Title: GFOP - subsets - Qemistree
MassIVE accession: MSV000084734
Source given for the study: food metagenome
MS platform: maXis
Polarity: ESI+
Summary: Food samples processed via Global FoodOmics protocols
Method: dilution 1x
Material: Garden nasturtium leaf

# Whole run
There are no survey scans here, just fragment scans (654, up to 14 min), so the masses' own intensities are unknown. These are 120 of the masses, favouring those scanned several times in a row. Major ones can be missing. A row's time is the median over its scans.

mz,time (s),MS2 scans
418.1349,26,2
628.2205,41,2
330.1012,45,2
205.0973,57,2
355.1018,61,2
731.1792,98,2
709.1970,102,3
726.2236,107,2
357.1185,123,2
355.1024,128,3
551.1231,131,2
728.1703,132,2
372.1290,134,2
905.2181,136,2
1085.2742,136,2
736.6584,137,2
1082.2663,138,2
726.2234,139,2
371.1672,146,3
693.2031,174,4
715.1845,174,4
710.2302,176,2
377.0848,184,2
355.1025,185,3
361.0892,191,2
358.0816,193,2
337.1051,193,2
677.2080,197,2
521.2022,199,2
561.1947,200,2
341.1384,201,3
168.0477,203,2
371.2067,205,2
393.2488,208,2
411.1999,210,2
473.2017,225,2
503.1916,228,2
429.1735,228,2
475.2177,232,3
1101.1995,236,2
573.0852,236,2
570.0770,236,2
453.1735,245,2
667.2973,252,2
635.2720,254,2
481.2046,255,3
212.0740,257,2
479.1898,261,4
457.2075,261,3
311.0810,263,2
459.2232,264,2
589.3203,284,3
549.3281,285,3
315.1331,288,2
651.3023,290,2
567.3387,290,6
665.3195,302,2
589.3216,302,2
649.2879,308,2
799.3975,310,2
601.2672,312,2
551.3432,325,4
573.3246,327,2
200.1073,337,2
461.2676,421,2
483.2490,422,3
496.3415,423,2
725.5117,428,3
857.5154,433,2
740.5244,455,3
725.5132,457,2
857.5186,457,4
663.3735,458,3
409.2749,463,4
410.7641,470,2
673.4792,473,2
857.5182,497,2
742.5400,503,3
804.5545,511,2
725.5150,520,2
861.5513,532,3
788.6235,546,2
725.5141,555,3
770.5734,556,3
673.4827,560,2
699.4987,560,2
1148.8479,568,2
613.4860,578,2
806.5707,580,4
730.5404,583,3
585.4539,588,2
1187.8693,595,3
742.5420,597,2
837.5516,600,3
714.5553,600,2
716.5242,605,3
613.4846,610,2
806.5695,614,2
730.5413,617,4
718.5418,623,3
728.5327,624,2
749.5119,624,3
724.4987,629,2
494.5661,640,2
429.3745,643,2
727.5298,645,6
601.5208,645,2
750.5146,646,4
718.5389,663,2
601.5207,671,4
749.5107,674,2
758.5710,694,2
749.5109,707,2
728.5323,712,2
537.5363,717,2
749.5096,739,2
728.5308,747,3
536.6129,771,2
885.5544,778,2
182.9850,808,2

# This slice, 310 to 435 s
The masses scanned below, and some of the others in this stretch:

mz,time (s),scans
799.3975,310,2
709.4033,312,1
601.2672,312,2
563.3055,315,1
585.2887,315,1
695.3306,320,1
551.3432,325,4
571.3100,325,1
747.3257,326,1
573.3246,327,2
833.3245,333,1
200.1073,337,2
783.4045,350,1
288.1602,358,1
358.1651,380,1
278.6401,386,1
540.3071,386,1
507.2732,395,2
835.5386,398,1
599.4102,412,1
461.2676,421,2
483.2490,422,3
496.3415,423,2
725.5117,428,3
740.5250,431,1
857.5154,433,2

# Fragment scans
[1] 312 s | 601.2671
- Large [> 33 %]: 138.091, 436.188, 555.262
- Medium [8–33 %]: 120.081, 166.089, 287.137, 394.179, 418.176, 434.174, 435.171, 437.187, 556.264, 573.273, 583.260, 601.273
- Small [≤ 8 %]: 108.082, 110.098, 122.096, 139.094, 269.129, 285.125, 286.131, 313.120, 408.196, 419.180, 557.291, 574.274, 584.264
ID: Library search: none. No formula scored well. Precursor loses CO to 573.273, CH2O2 to 555.262. Low-mass fragments fit 138.091 C8H12NO+, 122.096 C8H12N+, 120.081 C8H10N+.

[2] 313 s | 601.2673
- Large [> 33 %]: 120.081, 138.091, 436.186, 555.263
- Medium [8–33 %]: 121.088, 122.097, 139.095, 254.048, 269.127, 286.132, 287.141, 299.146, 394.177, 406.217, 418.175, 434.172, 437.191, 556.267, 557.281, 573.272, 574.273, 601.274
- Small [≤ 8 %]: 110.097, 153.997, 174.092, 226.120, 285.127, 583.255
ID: Formula only (level 4): C31H33FN8O4, [M+H]+.
Peak formulas, by exact mass: 110.097 = C7H12N+ | 120.081 = C8H10N+ | 138.091 = C8H12NO+ | 226.120 = C7H17FN3O4+ | 269.127 = C9H14FN8O+ | 299.146 = C11H19N6O4+ | 436.186 = C22H24N6O4+• | 555.263 = C30H32FN8O2+ (loss of CH2O2) | 557.281 = C30H34FN8O2+ (loss of CO2) | 573.272 = C30H34FN8O3+ (loss of CO) | 601.274 = precursor

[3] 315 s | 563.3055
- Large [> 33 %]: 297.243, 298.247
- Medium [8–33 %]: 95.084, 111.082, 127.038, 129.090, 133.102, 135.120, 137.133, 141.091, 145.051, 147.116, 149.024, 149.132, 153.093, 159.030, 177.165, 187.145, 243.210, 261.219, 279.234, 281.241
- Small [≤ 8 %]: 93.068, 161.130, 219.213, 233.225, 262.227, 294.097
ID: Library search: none. No formula scored well. Low-mass fragments fit 145.051 C7H5N4+, 141.091 C8H13O2+, 137.133 C10H17+, 133.102 C10H13+.

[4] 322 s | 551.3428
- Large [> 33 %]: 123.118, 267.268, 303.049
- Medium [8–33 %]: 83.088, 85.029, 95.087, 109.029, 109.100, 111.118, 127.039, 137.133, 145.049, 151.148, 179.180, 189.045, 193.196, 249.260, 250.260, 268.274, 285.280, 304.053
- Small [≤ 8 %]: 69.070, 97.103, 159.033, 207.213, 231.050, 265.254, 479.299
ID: Tentative composition C27H51O11+.
Peak formulas, by exact mass: 69.070 = C5H9+ | 85.029 = C4H5O2+ | 109.029 = C6H5O2+ | 111.118 = C8H15+ | 123.118 = C9H15+ | 127.039 = C6H7O3+ | 137.133 = C10H17+ | 145.049 = C6H9O4+ | 151.148 = C11H19+ | 179.180 = C13H23+ | 193.196 = C14H25+ | 231.050 = C9H11O7+ | 267.268 = C18H35O+ | 285.280 = C18H37O2+

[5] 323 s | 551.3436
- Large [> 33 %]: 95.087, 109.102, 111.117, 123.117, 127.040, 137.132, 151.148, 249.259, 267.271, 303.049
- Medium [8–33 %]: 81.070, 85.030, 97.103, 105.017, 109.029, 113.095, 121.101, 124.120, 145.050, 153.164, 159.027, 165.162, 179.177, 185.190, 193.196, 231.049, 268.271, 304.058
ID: Tentative composition C27H51O11+.

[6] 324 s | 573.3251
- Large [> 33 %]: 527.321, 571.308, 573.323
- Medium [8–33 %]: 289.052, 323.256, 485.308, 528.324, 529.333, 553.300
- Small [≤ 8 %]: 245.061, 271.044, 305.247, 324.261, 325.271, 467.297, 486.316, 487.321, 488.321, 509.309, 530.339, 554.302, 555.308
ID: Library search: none. No formula scored well. Precursor loses CH2O2 to 527.321.

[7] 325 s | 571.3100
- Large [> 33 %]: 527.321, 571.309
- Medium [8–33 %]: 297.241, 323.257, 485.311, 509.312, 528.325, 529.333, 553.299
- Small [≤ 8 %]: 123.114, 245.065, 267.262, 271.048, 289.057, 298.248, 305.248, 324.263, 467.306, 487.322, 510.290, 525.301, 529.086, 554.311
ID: Ion C27H48NaO11+, likely [M+Na]+ of C27H48O11; structure open.
Peak formulas, by exact mass: 289.057 = C11H13O9+ | 297.241 = C16H34NaO3+ | 305.248 = C20H33O2+ | 485.311 = C26H45O8+ (loss of CH3NaO3) | 527.321 = C26H48NaO9+ (loss of CO2) | 553.299 = C27H46NaO10+ (loss of H2O) | 571.309 = precursor

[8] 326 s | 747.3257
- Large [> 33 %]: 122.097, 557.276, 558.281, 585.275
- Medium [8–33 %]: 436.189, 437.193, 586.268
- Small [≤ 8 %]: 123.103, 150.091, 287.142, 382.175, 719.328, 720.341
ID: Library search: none. Ranked ion formulas (unconfirmed): C42H48N2NaO9+, score 0.18. Precursor loses C6H10O5 to 585.275. Low-mass fragments fit 122.097 C8H12N+.

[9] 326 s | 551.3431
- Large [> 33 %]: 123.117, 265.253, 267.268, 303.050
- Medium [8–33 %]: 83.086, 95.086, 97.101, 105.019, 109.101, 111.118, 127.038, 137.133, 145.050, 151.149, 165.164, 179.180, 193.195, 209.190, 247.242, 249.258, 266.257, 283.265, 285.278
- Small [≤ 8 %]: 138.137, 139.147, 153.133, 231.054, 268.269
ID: Tentative composition C27H51O11+.
Peak formulas, by exact mass: 83.086 = C6H11+ | 95.086 = C7H11+ | 97.101 = C7H13+ | 105.019 = C3H5O4+ | 109.101 = C8H13+ | 111.118 = C8H15+ | 123.117 = C9H15+ | 127.038 = C6H7O3+ | 137.133 = C10H17+ | 139.147 = C10H19+ | 145.050 = C6H9O4+ | 165.164 = C12H21+ | 179.180 = C13H23+ | 193.195 = C14H25+ | 209.190 = C14H25O+ | 247.242 = C18H31+ | 249.258 = C18H33+ | 265.253 = C18H33O+ | 267.268 = C18H35O+ | 285.278 = C18H37O2+

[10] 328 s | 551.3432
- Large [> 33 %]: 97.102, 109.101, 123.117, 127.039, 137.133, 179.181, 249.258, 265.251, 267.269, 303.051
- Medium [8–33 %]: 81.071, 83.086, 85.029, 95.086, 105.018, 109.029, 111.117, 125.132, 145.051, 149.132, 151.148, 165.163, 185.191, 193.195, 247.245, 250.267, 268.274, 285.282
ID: Tentative composition C27H51O11+.
Peak formulas, by exact mass: 83.086 = C6H11+ | 85.029 = C4H5O2+ | 95.086 = C7H11+ | 97.102 = C7H13+ | 105.018 = C3H5O4+ | 109.029 = C6H5O2+ | 109.101 = C8H13+ | 111.117 = C8H15+ | 123.117 = C9H15+ | 125.132 = C9H17+ | 127.039 = C6H7O3+ | 137.133 = C10H17+ | 149.132 = C11H17+ | 151.148 = C11H19+ | 165.163 = C12H21+ | 185.191 = C12H25O+ | 193.195 = C14H25+ | 249.258 = C18H33+ | 267.269 = C18H35O+

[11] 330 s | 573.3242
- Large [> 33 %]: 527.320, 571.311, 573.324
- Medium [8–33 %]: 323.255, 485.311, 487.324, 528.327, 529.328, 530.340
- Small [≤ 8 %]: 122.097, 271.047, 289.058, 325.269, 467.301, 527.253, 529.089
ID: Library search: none. No formula scored well. Precursor loses CH2O2 to 527.320, C3H2O3 to 487.324. Low-mass fragments fit 122.097 C8H12N+.

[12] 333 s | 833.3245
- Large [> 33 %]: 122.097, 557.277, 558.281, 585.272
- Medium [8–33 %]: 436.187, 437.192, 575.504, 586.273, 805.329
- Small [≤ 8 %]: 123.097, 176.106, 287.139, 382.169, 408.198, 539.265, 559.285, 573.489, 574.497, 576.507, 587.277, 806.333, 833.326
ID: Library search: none. No formula scored well. Precursor loses CO to 805.329. Low-mass fragments fit 122.097 C8H12N+.

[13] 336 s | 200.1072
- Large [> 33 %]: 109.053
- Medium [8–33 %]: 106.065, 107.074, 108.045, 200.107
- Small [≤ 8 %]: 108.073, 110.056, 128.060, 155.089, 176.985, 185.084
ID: Ion C13H14NO+, likely [M+H]+ of C13H13NO; structure open. Class: Benzene and substituted derivatives.
Peak formulas, by exact mass: 106.065 = C7H8N+ (loss of C6H6O) | 108.045 = C6H6NO+ (loss of C7H8) | 109.053 = C6H7NO+• | 200.107 = precursor

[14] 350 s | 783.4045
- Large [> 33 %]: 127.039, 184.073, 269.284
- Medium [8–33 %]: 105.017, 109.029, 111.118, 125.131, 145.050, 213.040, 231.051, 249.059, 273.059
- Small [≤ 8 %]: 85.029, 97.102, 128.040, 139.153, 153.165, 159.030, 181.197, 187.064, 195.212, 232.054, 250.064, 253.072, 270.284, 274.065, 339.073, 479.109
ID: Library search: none. No formula scored well. Low-mass fragments fit 127.039 C6H7O3+, 109.029 C6H5O2+.

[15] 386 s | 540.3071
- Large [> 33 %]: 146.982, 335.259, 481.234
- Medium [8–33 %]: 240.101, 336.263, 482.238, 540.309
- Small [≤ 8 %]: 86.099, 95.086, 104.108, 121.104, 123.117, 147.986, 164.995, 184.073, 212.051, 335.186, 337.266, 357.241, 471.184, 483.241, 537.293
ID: Ion C26H48NNaO7P+, likely [M+Na]+ of C26H48NO7P; structure open.
Peak formulas, by exact mass: 95.086 = C7H11+ | 104.108 = C5H14NO+ | 146.982 = C2H5NaO4P+ | 335.259 = C21H35O3+ | 481.234 = C23H39NaO7P+ (loss of C3H9N) | 540.309 = precursor

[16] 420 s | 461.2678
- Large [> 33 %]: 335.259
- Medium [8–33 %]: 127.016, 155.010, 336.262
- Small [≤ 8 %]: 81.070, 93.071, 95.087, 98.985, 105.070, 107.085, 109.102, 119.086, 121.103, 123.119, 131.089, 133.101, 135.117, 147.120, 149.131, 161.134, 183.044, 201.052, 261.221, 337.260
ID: Ion C23H42O7P+, likely [M+H]+ of C23H41O7P; structure open. Class: Glycerophospholipids.
Peak formulas, by exact mass: 98.985 = H4O4P+ | 107.085 = C8H11+ | 127.016 = C2H8O4P+ | 135.117 = C10H15+ | 155.010 = C3H8O5P+ | 201.052 = C5H14O6P+ | 335.259 = C21H35O3+
Structure candidates for C23H41O7P [M+H]+, most likely first: CCC=CCC=CCC=CCCCCCCCC(=O)OCC(O)COP(=O)(O)OCC (0.44) | CCC=CCC=CCC=CCCCCCCCC(=O)OC(CO)COP(=O)(O)OCC (in silico) (0.04) | something else (0.52)

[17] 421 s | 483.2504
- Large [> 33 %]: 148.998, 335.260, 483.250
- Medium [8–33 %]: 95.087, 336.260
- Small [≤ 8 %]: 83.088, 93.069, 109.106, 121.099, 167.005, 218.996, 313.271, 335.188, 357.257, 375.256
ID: Appears at about the same time as scan 16, and the two masses fit one molecule, C23H41O7P, as [M+H]+ there and [M+Na]+ here. The ion is then C23H41NaO7P+.
Peak formulas, by exact mass: 148.998 = C2H7NaO4P+ | 335.260 = C21H35O3+ | 483.250 = precursor
Structure candidates for C23H41O7P [M+Na]+, most likely first: CCC=CCC=CCC=CCCCCCCCC(=O)OCC(O)COP(=O)(O)OCC (0.43) | CCC=CCC=CCC=CCCCCCCCC(=O)OC(CO)COP(=O)(O)OCC (in silico) (0.03) | something else (0.54)

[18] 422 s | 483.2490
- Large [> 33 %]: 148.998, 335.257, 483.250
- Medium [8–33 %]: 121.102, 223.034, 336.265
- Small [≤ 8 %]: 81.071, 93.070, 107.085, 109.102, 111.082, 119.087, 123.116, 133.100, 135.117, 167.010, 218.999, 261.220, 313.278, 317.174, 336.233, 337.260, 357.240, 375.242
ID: Appears at about the same time as scan 16, and the two masses fit one molecule, C23H41O7P, as [M+H]+ there and [M+Na]+ here. That would make the ion C23H41NaO7P+.
Peak formulas, by exact mass: 109.102 = C8H13+ | 121.102 = C9H13+ | 135.117 = C10H15+ | 148.998 = C2H7NaO4P+ | 223.034 = C5H13NaO6P+ | 261.220 = C16H30NaO+ | 335.257 = C19H36NaO3+ | 483.250 = precursor
Structure candidates for C23H41O7P [M+Na]+, most likely first: CCC=CCC=CCC=CCCCCCCCC(=O)OCC(O)COP(=O)(O)OCC (0.43) | CCC=CCC=CCC=CCCCCCCCC(=O)OC(CO)COP(=O)(O)OCC (in silico) (0.03) | something else (0.54)

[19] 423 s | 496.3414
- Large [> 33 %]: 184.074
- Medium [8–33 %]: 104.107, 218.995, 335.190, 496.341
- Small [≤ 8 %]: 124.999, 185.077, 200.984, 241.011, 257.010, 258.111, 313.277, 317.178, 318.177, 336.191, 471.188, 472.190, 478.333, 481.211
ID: LPC 16:0, C24H50NO7P, [M+H]+; lysophosphatidylcholine by its class-specific fragments.
Peak formulas, by exact mass: 104.107 = C5H14NO+ | 124.999 = C2H6O4P+ | 184.074 = C5H15NO4P+ | 258.111 = C8H21NO6P+ | 496.341 = precursor

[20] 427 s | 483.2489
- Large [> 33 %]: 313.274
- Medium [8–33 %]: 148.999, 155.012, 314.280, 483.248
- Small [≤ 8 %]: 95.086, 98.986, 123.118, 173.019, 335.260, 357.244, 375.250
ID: Appears at about the same time as scan 16, and together they fit one molecule, C23H41O7P, as [M+H]+ there and [M+Na]+ here. Tentatively CCC=CCC=CCC=CCCCCCCCC(=O)OCC(O)COP(=O)(O)OCC or a related isomer (C23H41O7P, [M+Na]+). A better scan would help confirm this.
Peak formulas, by exact mass: 95.086 = C7H11+ | 313.274 = C19H37O3+ | 483.248 = precursor
Structure candidates for C23H41O7P [M+Na]+, most likely first: CCC=CCC=CCC=CCCCCCCCC(=O)OCC(O)COP(=O)(O)OCC (0.39) | something else (0.61)

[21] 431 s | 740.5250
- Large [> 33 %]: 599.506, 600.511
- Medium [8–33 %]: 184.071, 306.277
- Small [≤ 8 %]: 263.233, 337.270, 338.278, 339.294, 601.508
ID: Ion formula C41H75NO8P+; adduct and structure open.
Peak formulas, by exact mass: 599.506 = C39H67O4+

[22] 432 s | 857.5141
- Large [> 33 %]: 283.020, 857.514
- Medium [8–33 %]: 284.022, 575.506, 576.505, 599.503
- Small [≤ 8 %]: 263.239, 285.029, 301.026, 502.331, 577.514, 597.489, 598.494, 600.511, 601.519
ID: [M+Na]+ of PI 34:2, C43H79O13P.
Peak formulas, by exact mass: 283.020 = C6H13NaO9P+ | 575.506 = C37H67O4+ | 597.489 = C39H65O4+ | 857.514 = precursor

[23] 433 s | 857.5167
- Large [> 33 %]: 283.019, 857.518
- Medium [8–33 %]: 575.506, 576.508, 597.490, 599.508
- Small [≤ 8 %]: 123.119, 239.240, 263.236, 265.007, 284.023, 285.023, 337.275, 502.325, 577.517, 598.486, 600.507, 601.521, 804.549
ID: [M+Na]+ of PI 34:2, C43H79O13P.
Peak formulas, by exact mass: 283.019 = C6H13NaO9P+ | 575.506 = C37H67O4+ | 577.517 = C35H70NaO4+ | 597.490 = C39H65O4+ | 601.521 = C39H69O4+ | 857.518 = precursor

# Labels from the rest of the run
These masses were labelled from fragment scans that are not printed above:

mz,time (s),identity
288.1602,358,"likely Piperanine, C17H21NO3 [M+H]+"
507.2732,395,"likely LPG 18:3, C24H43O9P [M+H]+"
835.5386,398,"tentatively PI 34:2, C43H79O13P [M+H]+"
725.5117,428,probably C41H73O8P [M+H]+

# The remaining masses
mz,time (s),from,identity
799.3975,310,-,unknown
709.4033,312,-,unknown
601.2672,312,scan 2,probably C31H33FN8O4 [M+H]+
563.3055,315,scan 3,unknown
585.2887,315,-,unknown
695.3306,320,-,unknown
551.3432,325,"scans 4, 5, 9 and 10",tentatively C27H51O11+
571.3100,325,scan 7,probably C27H48O11 [M+Na]+
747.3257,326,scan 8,unknown
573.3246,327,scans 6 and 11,unknown
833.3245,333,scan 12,unknown
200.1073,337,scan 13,probably C13H13NO [M+H]+
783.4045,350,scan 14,unknown
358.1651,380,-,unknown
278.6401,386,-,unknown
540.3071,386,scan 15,probably C26H48NO7P [M+Na]+
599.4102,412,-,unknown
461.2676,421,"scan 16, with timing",probably [M+H]+ of the molecule that gives 483.2490 (tentatively CCC=CCC=CCC=CCCCCCCCC(=O)OCC(O)COP(=O)(O)OCC or an isomer)
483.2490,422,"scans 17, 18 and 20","tentatively CCC=CCC=CCC=CCCCCCCCC(=O)OCC(O)COP(=O)(O)OCC or an isomer, C23H41O7P [M+Na]+"
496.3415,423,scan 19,"LPC 16:0, C24H50NO7P [M+H]+"
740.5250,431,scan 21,C41H75NO8P+
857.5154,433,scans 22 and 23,"PI 34:2, C43H79O13P [M+Na]+"

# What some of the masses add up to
- At 422 s, 2 masses probably come from one molecule, tentatively CCC=CCC=CCC=CCCCCCCCC(=O)OCC(O)COP(=O)(O)OCC or an isomer (C23H41O7P): 483.2490 [M+Na]+ and 461.2676 [M+H]+.